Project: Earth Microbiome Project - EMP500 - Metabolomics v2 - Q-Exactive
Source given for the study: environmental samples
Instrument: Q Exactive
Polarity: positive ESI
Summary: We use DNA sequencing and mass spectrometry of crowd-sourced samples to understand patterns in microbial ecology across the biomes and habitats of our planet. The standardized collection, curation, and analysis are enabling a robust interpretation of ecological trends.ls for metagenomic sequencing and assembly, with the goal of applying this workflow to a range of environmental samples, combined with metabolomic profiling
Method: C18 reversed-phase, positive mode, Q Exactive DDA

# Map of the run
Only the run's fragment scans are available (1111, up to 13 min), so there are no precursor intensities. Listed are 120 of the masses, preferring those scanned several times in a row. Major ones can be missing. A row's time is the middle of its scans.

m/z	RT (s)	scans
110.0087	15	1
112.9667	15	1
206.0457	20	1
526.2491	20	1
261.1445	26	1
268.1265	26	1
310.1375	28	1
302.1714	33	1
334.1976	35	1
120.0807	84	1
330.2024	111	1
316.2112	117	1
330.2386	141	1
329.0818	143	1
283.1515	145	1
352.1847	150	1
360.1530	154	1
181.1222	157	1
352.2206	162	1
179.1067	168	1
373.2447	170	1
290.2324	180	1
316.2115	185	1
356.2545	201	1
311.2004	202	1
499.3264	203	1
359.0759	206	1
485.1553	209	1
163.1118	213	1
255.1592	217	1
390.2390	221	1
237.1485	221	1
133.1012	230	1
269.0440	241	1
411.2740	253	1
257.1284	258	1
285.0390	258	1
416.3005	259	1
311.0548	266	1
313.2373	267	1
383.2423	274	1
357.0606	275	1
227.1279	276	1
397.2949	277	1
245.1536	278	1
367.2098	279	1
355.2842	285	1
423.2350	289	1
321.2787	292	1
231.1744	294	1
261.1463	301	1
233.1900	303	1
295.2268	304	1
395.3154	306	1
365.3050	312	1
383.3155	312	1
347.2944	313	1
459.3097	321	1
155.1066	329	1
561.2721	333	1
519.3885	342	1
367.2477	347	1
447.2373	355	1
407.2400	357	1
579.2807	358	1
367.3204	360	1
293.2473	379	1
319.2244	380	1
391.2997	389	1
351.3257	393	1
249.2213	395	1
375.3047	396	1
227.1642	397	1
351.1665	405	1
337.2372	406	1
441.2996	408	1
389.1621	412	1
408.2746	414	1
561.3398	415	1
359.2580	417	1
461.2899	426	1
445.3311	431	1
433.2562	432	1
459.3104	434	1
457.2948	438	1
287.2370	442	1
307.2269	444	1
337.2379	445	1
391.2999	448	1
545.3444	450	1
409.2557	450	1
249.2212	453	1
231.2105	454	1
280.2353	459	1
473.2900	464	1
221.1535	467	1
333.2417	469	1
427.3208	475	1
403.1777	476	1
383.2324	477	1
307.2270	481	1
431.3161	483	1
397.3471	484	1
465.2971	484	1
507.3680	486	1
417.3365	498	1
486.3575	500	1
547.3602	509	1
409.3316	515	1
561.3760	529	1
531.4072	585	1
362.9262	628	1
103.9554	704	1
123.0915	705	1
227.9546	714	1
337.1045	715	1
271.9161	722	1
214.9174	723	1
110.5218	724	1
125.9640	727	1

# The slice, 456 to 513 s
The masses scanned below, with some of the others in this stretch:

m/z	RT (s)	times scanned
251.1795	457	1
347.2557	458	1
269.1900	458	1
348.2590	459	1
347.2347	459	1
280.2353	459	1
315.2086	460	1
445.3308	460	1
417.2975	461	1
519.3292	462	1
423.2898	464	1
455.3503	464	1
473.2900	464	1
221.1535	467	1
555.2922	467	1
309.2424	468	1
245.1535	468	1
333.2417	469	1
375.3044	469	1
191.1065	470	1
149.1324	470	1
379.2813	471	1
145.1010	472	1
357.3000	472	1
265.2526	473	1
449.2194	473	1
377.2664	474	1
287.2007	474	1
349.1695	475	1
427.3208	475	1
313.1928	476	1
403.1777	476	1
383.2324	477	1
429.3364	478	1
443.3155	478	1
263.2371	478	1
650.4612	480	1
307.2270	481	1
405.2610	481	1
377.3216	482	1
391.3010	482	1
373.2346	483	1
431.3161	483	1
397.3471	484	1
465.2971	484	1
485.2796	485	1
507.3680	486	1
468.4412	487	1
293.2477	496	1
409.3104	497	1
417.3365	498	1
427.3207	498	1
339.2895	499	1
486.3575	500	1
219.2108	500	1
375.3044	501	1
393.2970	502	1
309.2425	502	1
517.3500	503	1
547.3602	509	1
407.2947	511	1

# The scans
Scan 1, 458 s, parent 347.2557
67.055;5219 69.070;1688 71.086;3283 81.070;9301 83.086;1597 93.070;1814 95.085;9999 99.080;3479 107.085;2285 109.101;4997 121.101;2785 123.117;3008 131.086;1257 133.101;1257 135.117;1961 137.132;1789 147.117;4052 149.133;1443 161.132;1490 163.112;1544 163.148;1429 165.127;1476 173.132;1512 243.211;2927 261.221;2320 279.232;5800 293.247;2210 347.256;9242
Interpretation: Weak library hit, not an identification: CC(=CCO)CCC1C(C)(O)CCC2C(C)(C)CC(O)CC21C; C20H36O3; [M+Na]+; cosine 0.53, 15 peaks. Tentative formulas, best first: C20H36NaO3+ 0.19. Fragments with one fitting formula: 165.127 C11H17O+, 163.148 C12H19+, 149.133 C11H17+, 137.132 C10H17+, 123.117 C9H15+, 109.101 C8H13+, 107.085 C8H11+, 99.080 C6H11O+, 95.085 C7H11+, 93.070 C7H9+, 83.086 C6H11+, 81.070 C6H9+, 71.086 C5H11+, 69.070 C5H9+, 67.055 C5H7+.

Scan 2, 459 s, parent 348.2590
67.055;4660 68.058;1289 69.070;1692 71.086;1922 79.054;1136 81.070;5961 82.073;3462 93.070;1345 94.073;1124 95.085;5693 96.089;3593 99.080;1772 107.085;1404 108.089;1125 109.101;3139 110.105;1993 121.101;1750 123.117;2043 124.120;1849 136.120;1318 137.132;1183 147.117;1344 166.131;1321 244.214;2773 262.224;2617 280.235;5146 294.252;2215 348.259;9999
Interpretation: Ion formula probably C20H36NaO3+. The selected precursor is its M+1 isotope peak. Estimated probability 0.52.

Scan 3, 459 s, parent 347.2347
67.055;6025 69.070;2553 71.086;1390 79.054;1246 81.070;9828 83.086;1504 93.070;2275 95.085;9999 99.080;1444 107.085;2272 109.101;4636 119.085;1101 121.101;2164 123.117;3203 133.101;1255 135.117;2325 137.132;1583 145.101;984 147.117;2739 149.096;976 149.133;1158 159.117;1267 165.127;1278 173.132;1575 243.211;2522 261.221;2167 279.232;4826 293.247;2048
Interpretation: Ion formula probably C20H36KO2+. Another ion of the same compound would help confirm this. Estimated probability 0.58.
Peak formulas, by exact mass:
  67.055 = C5H7+
  69.070 = C5H9+
  71.086 = C5H11+
  79.054 = C6H7+
  81.070 = C6H9+
  83.086 = C6H11+
  93.070 = C7H9+
  95.085 = C7H11+
  99.080 = C6H11O+
  107.085 = C8H11+
  109.101 = C8H13+
  119.085 = C9H11+
  123.117 = C9H15+
  137.132 = C10H17+
  149.096 = C10H13O+
  149.133 = C11H17+
  159.117 = C12H15+
  165.127 = C11H17O+
  173.132 = C13H17+
  243.211 = C18H27+
  261.221 = C18H29O+
  279.232 = C18H31O2+ loss of C2H5K
  293.247 = C19H33O2+ loss of CH3K

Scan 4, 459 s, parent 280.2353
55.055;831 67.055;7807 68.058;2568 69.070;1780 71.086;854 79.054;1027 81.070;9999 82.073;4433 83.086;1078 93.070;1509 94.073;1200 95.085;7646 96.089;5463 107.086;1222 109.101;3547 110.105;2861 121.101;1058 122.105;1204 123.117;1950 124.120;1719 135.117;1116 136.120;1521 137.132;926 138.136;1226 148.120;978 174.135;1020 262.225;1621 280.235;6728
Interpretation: Ion formula C18H31O2+; adduct and structure open. Estimated probability 0.98. Likely class: Fatty Acyls. The selected precursor is its M+1 isotope peak.

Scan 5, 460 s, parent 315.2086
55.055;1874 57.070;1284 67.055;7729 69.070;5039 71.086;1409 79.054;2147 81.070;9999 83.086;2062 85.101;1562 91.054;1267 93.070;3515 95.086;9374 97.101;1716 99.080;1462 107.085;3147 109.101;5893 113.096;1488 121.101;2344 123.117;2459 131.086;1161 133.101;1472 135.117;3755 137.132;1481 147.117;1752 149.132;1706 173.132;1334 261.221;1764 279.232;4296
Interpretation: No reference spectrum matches. No confident formula. Neutral losses: HCl to 279.232. Fragments with one fitting formula: 173.132 C13H17+, 149.132 C11H17+, 137.132 C10H17+, 123.117 C9H15+, 113.096 C7H13O+, 109.101 C8H13+, 107.085 C8H11+, 99.080 C6H11O+, 97.101 C7H13+, 95.086 C7H11+, 93.070 C7H9+, 91.054 C7H7+, 85.101 C6H13+, 83.086 C6H11+, 81.070 C6H9+, 79.054 C6H7+, 71.086 C5H11+, 69.070 C5H9+, 67.055 C5H7+, 57.070 C4H9+.

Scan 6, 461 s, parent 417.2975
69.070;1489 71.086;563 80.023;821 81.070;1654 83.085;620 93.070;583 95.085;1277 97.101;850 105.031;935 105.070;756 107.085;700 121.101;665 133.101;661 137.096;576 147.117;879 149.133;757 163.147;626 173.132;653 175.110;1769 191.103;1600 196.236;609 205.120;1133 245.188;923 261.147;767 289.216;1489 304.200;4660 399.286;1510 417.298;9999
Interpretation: Likely formula C24H42O4 ([M+Na]+, ion C24H42NaO4+). Estimated probability 0.75.
Peak formulas, by exact mass:
  69.070 = C5H9+
  71.086 = C5H11+
  81.070 = C6H9+
  83.085 = C6H11+
  93.070 = C7H9+
  95.085 = C7H11+
  97.101 = C7H13+
  105.031 = C5H6NaO+
  105.070 = C8H9+
  107.085 = C8H11+
  137.096 = C9H13O+
  149.133 = C11H17+
  173.132 = C13H17+
  175.110 = C10H16NaO+
  191.103 = C10H16NaO2+
  205.120 = C11H18NaO2+
  245.188 = C15H26NaO+
  289.216 = C19H29O2+
  399.286 = C24H40NaO3+ loss of H2O
  417.298 = precursor

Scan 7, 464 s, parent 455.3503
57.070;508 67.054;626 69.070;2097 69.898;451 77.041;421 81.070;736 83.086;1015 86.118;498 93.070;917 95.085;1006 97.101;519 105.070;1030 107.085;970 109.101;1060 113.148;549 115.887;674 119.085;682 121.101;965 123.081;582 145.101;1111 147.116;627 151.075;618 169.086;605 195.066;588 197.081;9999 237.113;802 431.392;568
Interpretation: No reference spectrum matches. No confident formula. Fragments with one fitting formula: 169.086 C9H13O3+, 123.081 C8H11O+, 119.085 C9H11+, 109.101 C8H13+, 107.085 C8H11+, 105.070 C8H9+, 97.101 C7H13+, 95.085 C7H11+, 93.070 C7H9+, 83.086 C6H11+, 81.070 C6H9+, 69.070 C5H9+, 67.054 C5H7+, 57.070 C4H9+.

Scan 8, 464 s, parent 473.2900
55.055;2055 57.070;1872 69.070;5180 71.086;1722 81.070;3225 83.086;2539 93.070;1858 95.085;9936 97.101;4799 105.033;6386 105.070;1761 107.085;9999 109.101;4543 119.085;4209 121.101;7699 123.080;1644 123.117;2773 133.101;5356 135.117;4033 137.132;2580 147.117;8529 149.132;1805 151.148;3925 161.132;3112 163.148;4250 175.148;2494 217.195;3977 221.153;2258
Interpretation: Likely formula C28H40O6 ([M+H]+, ion C28H41O6+). Estimated probability 0.82.
Peak formulas, by exact mass:
  55.055 = C4H7+
  57.070 = C4H9+
  69.070 = C5H9+
  71.086 = C5H11+
  81.070 = C6H9+
  83.086 = C6H11+
  93.070 = C7H9+
  95.085 = C7H11+
  97.101 = C7H13+
  105.033 = C7H5O+
  105.070 = C8H9+
  107.085 = C8H11+
  109.101 = C8H13+
  119.085 = C9H11+
  123.080 = C8H11O+
  123.117 = C9H15+
  137.132 = C10H17+
  149.132 = C11H17+
  151.148 = C11H19+
  161.132 = C12H17+
  163.148 = C12H19+
  175.148 = C13H19+
  217.195 = C16H25+
  221.153 = C14H21O2+

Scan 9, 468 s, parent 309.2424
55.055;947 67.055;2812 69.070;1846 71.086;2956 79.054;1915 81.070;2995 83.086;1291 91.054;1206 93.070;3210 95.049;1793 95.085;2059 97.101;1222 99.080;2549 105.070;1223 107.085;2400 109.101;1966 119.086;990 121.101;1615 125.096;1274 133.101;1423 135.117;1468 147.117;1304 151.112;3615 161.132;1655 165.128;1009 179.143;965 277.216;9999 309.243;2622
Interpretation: Probably FA 18:3;O methyl ester, C19H32O3, as [M+H]+. Estimated probability 0.74.
Peak formulas, by exact mass:
  55.055 = C4H7+
  67.055 = C5H7+
  69.070 = C5H9+
  71.086 = C5H11+
  79.054 = C6H7+
  81.070 = C6H9+
  83.086 = C6H11+
  91.054 = C7H7+
  93.070 = C7H9+
  95.049 = C6H7O+
  95.085 = C7H11+
  97.101 = C7H13+
  99.080 = C6H11O+
  105.070 = C8H9+
  107.085 = C8H11+
  109.101 = C8H13+
  119.086 = C9H11+
  125.096 = C8H13O+
  151.112 = C10H15O+
  161.132 = C12H17+
  165.128 = C11H17O+
  179.143 = C12H19O+
  277.216 = C18H29O2+ loss of CH4O
  309.243 = precursor

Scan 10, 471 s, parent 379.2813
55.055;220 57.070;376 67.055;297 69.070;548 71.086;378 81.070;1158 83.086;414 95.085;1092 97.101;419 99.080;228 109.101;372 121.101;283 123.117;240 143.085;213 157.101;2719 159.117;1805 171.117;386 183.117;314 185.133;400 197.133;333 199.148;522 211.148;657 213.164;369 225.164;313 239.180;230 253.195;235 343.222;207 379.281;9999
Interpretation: Tentatively the lipid MG 18:1 (C21H40O4, [M+Na]+). Another ion of the same compound would help confirm this. Estimated probability 0.64.
Peak formulas, by exact mass:
  55.055 = C4H7+
  57.070 = C4H9+
  67.055 = C5H7+
  69.070 = C5H9+
  71.086 = C5H11+
  81.070 = C6H9+
  83.086 = C6H11+
  95.085 = C7H11+
  97.101 = C7H13+
  99.080 = C6H11O+
  109.101 = C8H13+
  123.117 = C9H15+
  143.085 = C11H11+
  157.101 = C12H13+
  159.117 = C12H15+
  171.117 = C13H15+
  185.133 = C14H17+
  199.148 = C15H19+
  379.281 = precursor

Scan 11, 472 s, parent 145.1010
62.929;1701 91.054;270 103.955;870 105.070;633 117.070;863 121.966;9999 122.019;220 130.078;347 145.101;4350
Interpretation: Ion formula C11H13+; adduct and structure open. A better scan would help confirm this. Some main peaks are unassigned, so the spectrum may be mixed.

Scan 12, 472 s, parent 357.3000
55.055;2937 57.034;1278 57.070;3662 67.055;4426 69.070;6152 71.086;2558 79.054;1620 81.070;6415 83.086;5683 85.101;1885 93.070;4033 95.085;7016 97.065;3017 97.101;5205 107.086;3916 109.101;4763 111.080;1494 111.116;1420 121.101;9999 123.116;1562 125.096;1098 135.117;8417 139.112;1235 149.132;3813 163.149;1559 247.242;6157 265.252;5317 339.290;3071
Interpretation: Comes out with scan 10, and together they fit one molecule, C21H40O4, as [M+Na]+ there and [M+H]+ here. Lipid MG 18:1 (C21H40O4, [M+H]+); chains and positions are not fixed. Estimated probability 0.98.
Peak formulas, by exact mass:
  55.055 = C4H7+
  57.034 = C3H5O+
  57.070 = C4H9+
  67.055 = C5H7+
  69.070 = C5H9+
  71.086 = C5H11+
  79.054 = C6H7+
  81.070 = C6H9+
  83.086 = C6H11+
  85.101 = C6H13+
  93.070 = C7H9+
  95.085 = C7H11+
  97.065 = C6H9O+
  97.101 = C7H13+
  107.086 = C8H11+
  109.101 = C8H13+
  111.080 = C7H11O+
  111.116 = C8H15+
  123.116 = C9H15+
  125.096 = C8H13O+
  139.112 = C9H15O+
  149.132 = C11H17+
  163.149 = C12H19+
  247.242 = C18H31+
  265.252 = C18H33O+ loss of C3H8O3
  339.290 = C21H39O3+ loss of H2O

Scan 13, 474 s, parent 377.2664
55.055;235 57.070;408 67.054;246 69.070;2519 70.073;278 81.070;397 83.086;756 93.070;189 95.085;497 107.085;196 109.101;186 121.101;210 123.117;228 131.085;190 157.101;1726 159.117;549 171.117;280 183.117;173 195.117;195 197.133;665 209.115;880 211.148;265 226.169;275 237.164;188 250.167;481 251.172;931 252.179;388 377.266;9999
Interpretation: Ion formula probably C21H38NaO4+. Another ion of the same compound would help confirm this. Estimated probability 0.59.
Peak formulas, by exact mass:
  55.055 = C4H7+
  57.070 = C4H9+
  67.054 = C5H7+
  69.070 = C5H9+
  81.070 = C6H9+
  83.086 = C6H11+
  93.070 = C7H9+
  95.085 = C7H11+
  107.085 = C8H11+
  109.101 = C8H13+
  123.117 = C9H15+
  157.101 = C12H13+
  159.117 = C12H15+
  171.117 = C13H15+
  183.117 = C14H15+
  197.133 = C15H17+
  209.115 = C10H18NaO3+
  377.266 = precursor

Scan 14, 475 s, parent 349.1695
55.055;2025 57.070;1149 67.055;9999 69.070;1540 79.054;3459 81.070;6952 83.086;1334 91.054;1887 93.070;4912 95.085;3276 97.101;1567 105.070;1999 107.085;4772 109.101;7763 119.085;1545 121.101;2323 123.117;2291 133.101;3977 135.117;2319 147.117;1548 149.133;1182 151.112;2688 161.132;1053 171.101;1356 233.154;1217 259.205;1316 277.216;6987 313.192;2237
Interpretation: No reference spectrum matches. No confident formula. Neutral losses: HCl to 313.192. Fragments with one fitting formula: 171.101 C9H15O3+, 161.132 C12H17+, 151.112 C10H15O+, 149.133 C11H17+, 123.117 C9H15+, 119.085 C9H11+, 109.101 C8H13+, 107.085 C8H11+, 105.070 C8H9+, 97.101 C7H13+, 95.085 C7H11+, 93.070 C7H9+, 91.054 C7H7+, 83.086 C6H11+, 81.070 C6H9+, 79.054 C6H7+, 69.070 C5H9+, 67.055 C5H7+, 55.055 C4H7+. Possible markers: 91.054 (benzyl or tropylium).

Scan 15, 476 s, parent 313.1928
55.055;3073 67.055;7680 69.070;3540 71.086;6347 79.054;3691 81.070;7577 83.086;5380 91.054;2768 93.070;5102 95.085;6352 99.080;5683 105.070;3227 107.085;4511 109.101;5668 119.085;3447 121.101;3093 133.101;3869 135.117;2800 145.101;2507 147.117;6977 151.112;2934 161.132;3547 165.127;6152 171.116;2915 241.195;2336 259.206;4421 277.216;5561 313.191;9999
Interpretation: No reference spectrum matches. Tentative formulas, best first: C17H30O3P+ 0.29. Neutral losses: HCl to 277.216. Fragments with one fitting formula: 165.127 C11H17O+, 161.132 C12H17+, 151.112 C10H15O+, 119.085 C9H11+, 109.101 C8H13+, 107.085 C8H11+, 105.070 C8H9+, 99.080 C6H11O+, 95.085 C7H11+, 93.070 C7H9+, 91.054 C7H7+, 83.086 C6H11+, 81.070 C6H9+, 79.054 C6H7+, 71.086 C5H11+, 69.070 C5H9+, 67.055 C5H7+. Possible markers: 91.054 (benzyl or tropylium).

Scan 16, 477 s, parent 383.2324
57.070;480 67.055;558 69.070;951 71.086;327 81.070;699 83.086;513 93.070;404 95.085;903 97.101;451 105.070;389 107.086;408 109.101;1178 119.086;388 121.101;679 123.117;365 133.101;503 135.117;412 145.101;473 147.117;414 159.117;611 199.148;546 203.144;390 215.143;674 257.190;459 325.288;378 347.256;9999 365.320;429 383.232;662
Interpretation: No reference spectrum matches. No confident formula. Neutral losses: HCl to 347.256. Fragments with one fitting formula: 159.117 C12H15+, 109.101 C8H13+, 95.085 C7H11+, 83.086 C6H11+, 81.070 C6H9+, 69.070 C5H9+, 67.055 C5H7+.

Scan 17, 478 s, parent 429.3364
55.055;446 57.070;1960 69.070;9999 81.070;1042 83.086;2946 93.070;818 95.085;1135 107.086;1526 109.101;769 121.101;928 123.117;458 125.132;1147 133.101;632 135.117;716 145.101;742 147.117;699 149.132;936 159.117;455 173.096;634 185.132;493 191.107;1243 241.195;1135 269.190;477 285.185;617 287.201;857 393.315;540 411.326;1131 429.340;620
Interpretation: [M+H]+ of C28H44O3; best candidate, uncertain: Ergosterol peroxide, CC(C)C(C)C=CC(C)C1CCC2C1(C)CCC1C23C=CC2(CC(O)CCC12C)OO3. Estimated probability 0.68.
Chance of each structure for C28H44O3 [M+H]+:
  Ergosterol peroxide, CC(C)C(C)C=CC(C)C1CCC2C1(C)CCC1C23C=CC2(CC(O)CCC12C)OO3, p=0.68
  3beta,5alpha-dihydroxyergosta-7,22-dien-6-one, CC(C)C(C)C=CC(C)C1CCC2C3=CC(=O)C4(O)CC(O)CCC4(C)C3CCC21C, p=0.08
  CC(C)C(C)C=CC(C)C1CCC2C3C4=CC5(CC(O)CCC5(C)C3CCC12C)OO4, p=0.06
  CC1=C(C2C=C3C(CCC4(C)C3CCC4C(C)C=CC(C)C(C)C)OO2)CC(O)CC1, p=0.04
  not listed, p=0.14
Peak formulas, by exact mass:
  55.055 = C4H7+
  57.070 = C4H9+
  69.070 = C5H9+
  81.070 = C6H9+
  83.086 = C6H11+
  93.070 = C7H9+
  95.085 = C7H11+
  107.086 = C8H11+
  109.101 = C8H13+
  123.117 = C9H15+
  125.132 = C9H17+
  149.132 = C11H17+
  159.117 = C12H15+
  173.096 = C12H13O+
  185.132 = C14H17+
  191.107 = C12H15O2+
  241.195 = C18H25+
  269.190 = C19H25O+
  285.185 = C19H25O2+
  287.201 = C19H27O2+
  393.315 = C28H41O+ loss of 2 H2O
  411.326 = C28H43O2+ loss of H2O
  429.340 = precursor

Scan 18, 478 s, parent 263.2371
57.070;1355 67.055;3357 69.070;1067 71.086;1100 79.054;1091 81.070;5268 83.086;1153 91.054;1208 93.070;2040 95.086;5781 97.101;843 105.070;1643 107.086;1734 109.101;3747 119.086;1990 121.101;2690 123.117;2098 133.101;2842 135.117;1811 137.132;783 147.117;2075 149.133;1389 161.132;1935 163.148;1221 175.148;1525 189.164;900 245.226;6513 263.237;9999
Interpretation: Ion formula C18H31O+; adduct and structure open. Estimated probability 1.00.
Peak formulas, by exact mass:
  57.070 = C4H9+
  67.055 = C5H7+
  69.070 = C5H9+
  71.086 = C5H11+
  79.054 = C6H7+
  81.070 = C6H9+
  83.086 = C6H11+
  91.054 = C7H7+
  93.070 = C7H9+
  95.086 = C7H11+
  97.101 = C7H13+
  105.070 = C8H9+
  107.086 = C8H11+
  109.101 = C8H13+
  119.086 = C9H11+
  123.117 = C9H15+
  137.132 = C10H17+
  149.133 = C11H17+
  161.132 = C12H17+
  163.148 = C12H19+
  175.148 = C13H19+ loss of C5H12O
  189.164 = C14H21+ loss of C4H10O
  245.226 = C18H29+ loss of H2O
  263.237 = precursor

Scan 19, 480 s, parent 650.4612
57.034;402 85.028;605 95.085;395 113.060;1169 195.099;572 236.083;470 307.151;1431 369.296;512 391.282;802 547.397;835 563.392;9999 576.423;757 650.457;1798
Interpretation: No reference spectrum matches. No confident formula. Fragments with one fitting formula: 113.060 C6H9O2+, 85.028 C4H5O2+.

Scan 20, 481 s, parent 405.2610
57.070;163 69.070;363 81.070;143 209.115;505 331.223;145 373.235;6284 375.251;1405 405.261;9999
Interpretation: Likely formula C22H38O5 ([M+Na]+, ion C22H38NaO5+). Estimated probability 0.87.
Peak formulas, by exact mass:
  69.070 = C5H9+
  209.115 = C10H18NaO3+
  373.235 = C21H34NaO4+ loss of CH4O
  375.251 = C21H36NaO4+ loss of CH2O
  405.261 = precursor

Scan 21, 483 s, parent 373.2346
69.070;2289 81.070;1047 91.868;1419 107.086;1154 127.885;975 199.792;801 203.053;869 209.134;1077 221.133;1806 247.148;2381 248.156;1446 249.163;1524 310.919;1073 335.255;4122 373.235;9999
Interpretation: Ion formula C21H34NaO4+; adduct and structure open. Another ion of the same compound would help confirm this.

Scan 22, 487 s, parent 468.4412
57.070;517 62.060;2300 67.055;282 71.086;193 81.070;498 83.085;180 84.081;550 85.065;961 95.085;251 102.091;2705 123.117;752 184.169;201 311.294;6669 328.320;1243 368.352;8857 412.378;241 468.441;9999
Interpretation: Likely CCCCCCCCCCCCCCCCCC(=O)OCCN1C(C)(C)CC(O)CC1(C)C or a close isomer (C29H57NO3, [M+H]+). Estimated probability 0.72.
Peak formulas, by exact mass:
  57.070 = C4H9+
  62.060 = C2H8NO+
  81.070 = C6H9+
  84.081 = C5H10N+
  85.065 = C5H9O+
  102.091 = C5H12NO+
  123.117 = C9H15+
  311.294 = C20H39O2+
  328.320 = C20H42NO2+
  368.352 = C23H46NO2+
  468.441 = precursor

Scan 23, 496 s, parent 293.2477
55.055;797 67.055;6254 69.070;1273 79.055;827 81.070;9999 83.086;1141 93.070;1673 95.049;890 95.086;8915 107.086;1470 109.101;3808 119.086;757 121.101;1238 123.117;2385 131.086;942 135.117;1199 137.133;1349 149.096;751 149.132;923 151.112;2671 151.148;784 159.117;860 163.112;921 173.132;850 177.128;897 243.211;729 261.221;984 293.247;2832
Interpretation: Tentatively the lipid FA 18:3 methyl ester (C19H32O2, [M+H]+). Estimated probability 0.59.
Peak formulas, by exact mass:
  55.055 = C4H7+
  67.055 = C5H7+
  69.070 = C5H9+
  79.055 = C6H7+
  81.070 = C6H9+
  83.086 = C6H11+
  93.070 = C7H9+
  95.049 = C6H7O+
  95.086 = C7H11+
  107.086 = C8H11+
  109.101 = C8H13+
  119.086 = C9H11+
  123.117 = C9H15+
  137.133 = C10H17+
  149.096 = C10H13O+
  149.132 = C11H17+
  151.112 = C10H15O+
  151.148 = C11H19+
  159.117 = C12H15+
  163.112 = C11H15O+
  177.128 = C12H17O+
  243.211 = C18H27+
  261.221 = C18H29O+ loss of CH4O
  293.247 = precursor

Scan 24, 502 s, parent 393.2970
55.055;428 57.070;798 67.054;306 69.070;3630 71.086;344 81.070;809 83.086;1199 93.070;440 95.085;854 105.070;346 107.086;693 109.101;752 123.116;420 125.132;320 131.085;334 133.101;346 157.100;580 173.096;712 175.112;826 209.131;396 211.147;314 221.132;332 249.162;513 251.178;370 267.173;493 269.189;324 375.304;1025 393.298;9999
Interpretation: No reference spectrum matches. No confident formula. Fragments with one fitting formula: 125.132 C9H17+, 109.101 C8H13+, 107.086 C8H11+, 105.070 C8H9+, 95.085 C7H11+, 93.070 C7H9+, 83.086 C6H11+, 81.070 C6H9+, 71.086 C5H11+, 69.070 C5H9+, 67.054 C5H7+, 57.070 C4H9+, 55.055 C4H7+.

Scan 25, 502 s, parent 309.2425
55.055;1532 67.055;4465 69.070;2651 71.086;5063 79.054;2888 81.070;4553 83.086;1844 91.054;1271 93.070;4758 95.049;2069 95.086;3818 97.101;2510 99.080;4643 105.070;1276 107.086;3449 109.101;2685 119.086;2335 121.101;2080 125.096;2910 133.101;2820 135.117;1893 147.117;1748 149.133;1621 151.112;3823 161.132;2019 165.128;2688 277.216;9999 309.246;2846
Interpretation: Tentatively the lipid FA 18:3;O methyl ester (C19H32O3, [M+H]+). Estimated probability 0.62.
Peak formulas, by exact mass:
  55.055 = C4H7+
  67.055 = C5H7+
  69.070 = C5H9+
  71.086 = C5H11+
  79.054 = C6H7+
  81.070 = C6H9+
  83.086 = C6H11+
  91.054 = C7H7+
  93.070 = C7H9+
  95.049 = C6H7O+
  95.086 = C7H11+
  97.101 = C7H13+
  99.080 = C6H11O+
  105.070 = C8H9+
  107.086 = C8H11+
  109.101 = C8H13+
  119.086 = C9H11+
  125.096 = C8H13O+
  149.133 = C11H17+
  151.112 = C10H15O+
  161.132 = C12H17+
  165.128 = C11H17O+
  277.216 = C18H29O2+ loss of CH4O

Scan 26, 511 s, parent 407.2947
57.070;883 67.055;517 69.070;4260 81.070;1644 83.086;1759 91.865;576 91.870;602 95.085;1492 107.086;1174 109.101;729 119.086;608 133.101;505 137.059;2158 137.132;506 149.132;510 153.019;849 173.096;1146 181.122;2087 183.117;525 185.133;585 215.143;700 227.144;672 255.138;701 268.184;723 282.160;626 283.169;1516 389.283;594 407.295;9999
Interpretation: Ion formula probably C28H39O2+. Estimated probability 0.77.
Peak formulas, by exact mass:
  57.070 = C4H9+
  67.055 = C5H7+
  69.070 = C5H9+
  81.070 = C6H9+
  83.086 = C6H11+
  95.085 = C7H11+
  107.086 = C8H11+
  109.101 = C8H13+
  119.086 = C9H11+
  137.059 = C8H9O2+
  137.132 = C10H17+
  149.132 = C11H17+
  173.096 = C12H13O+
  181.122 = C11H17O2+
  183.117 = C14H15+
  185.133 = C14H17+
  215.143 = C15H19O+
  227.144 = C16H19O+
  255.138 = C17H19O2+
  283.169 = C19H23O2+
  389.283 = C28H37O+ loss of H2O
  407.295 = precursor

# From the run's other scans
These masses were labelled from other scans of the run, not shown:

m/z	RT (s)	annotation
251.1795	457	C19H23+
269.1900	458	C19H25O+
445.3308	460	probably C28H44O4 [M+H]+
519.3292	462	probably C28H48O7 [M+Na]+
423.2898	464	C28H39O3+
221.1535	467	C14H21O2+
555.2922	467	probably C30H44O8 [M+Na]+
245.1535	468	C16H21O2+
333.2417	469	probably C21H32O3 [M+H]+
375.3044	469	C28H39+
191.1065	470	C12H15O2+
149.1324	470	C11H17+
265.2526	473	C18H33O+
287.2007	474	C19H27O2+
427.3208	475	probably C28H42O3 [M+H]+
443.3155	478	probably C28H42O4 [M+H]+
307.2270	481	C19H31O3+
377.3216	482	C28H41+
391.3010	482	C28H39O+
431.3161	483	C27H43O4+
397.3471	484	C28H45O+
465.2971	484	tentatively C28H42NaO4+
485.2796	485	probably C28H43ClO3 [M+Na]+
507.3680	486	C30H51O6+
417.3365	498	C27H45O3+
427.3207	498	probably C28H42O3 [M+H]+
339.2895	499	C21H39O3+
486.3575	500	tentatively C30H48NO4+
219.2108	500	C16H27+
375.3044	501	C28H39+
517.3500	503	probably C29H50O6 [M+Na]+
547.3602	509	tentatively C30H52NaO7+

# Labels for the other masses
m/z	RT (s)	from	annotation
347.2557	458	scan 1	no label
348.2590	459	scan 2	perhaps an isotope peak of C20H36NaO3+
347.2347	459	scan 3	tentatively C20H36KO2+
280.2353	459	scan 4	perhaps an isotope peak of C18H31O2+
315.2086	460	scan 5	no label
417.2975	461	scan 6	probably C24H42O4 [M+Na]+
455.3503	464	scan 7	no label
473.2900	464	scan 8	probably C28H40O6 [M+H]+
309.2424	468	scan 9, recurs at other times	likely FA 18:3;O methyl ester, C19H32O3 [M+H]+ (perhaps background, or a peak's tail)
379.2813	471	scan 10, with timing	probably [M+Na]+ of the molecule that gives 357.3000 (MG 18:1)
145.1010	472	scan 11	probably C11H13+ (the spectrum may be mixed)
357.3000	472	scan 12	MG 18:1, C21H40O4 [M+H]+
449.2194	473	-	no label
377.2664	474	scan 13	tentatively C21H38NaO4+
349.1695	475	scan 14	no label
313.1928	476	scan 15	no label
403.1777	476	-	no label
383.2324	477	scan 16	no label
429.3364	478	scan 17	tentatively Ergosterol peroxide, C28H44O3 [M+H]+
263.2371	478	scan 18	C18H31O+
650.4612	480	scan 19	no label
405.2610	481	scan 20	probably C22H38O5 [M+Na]+
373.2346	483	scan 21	probably C21H34NaO4+
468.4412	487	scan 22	likely CCCCCCCCCCCCCCCCCC(=O)OCCN1C(C)(C)CC(O)CC1(C)C or an isomer, C29H57NO3 [M+H]+, usually a lab contaminant
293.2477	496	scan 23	tentatively FA 18:3 methyl ester, C19H32O2 [M+H]+
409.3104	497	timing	probably [M+H-H2O]+ of the molecule that gives 427.3207 (C28H42O3)
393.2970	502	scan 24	no label
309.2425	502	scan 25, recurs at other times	tentatively FA 18:3;O methyl ester, C19H32O3 [M+H]+ (perhaps background, or a peak's tail)
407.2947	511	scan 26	tentatively C28H39O2+

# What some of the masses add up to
- At 472 s, 2 masses probably come from one molecule, MG 18:1 (C21H40O4): 357.3000 [M+H]+ and 379.2813 [M+Na]+.
- At 498 s, 2 masses probably come from one molecule, C28H42O3: 427.3207 [M+H]+ and 409.3104 [M+H-H2O]+.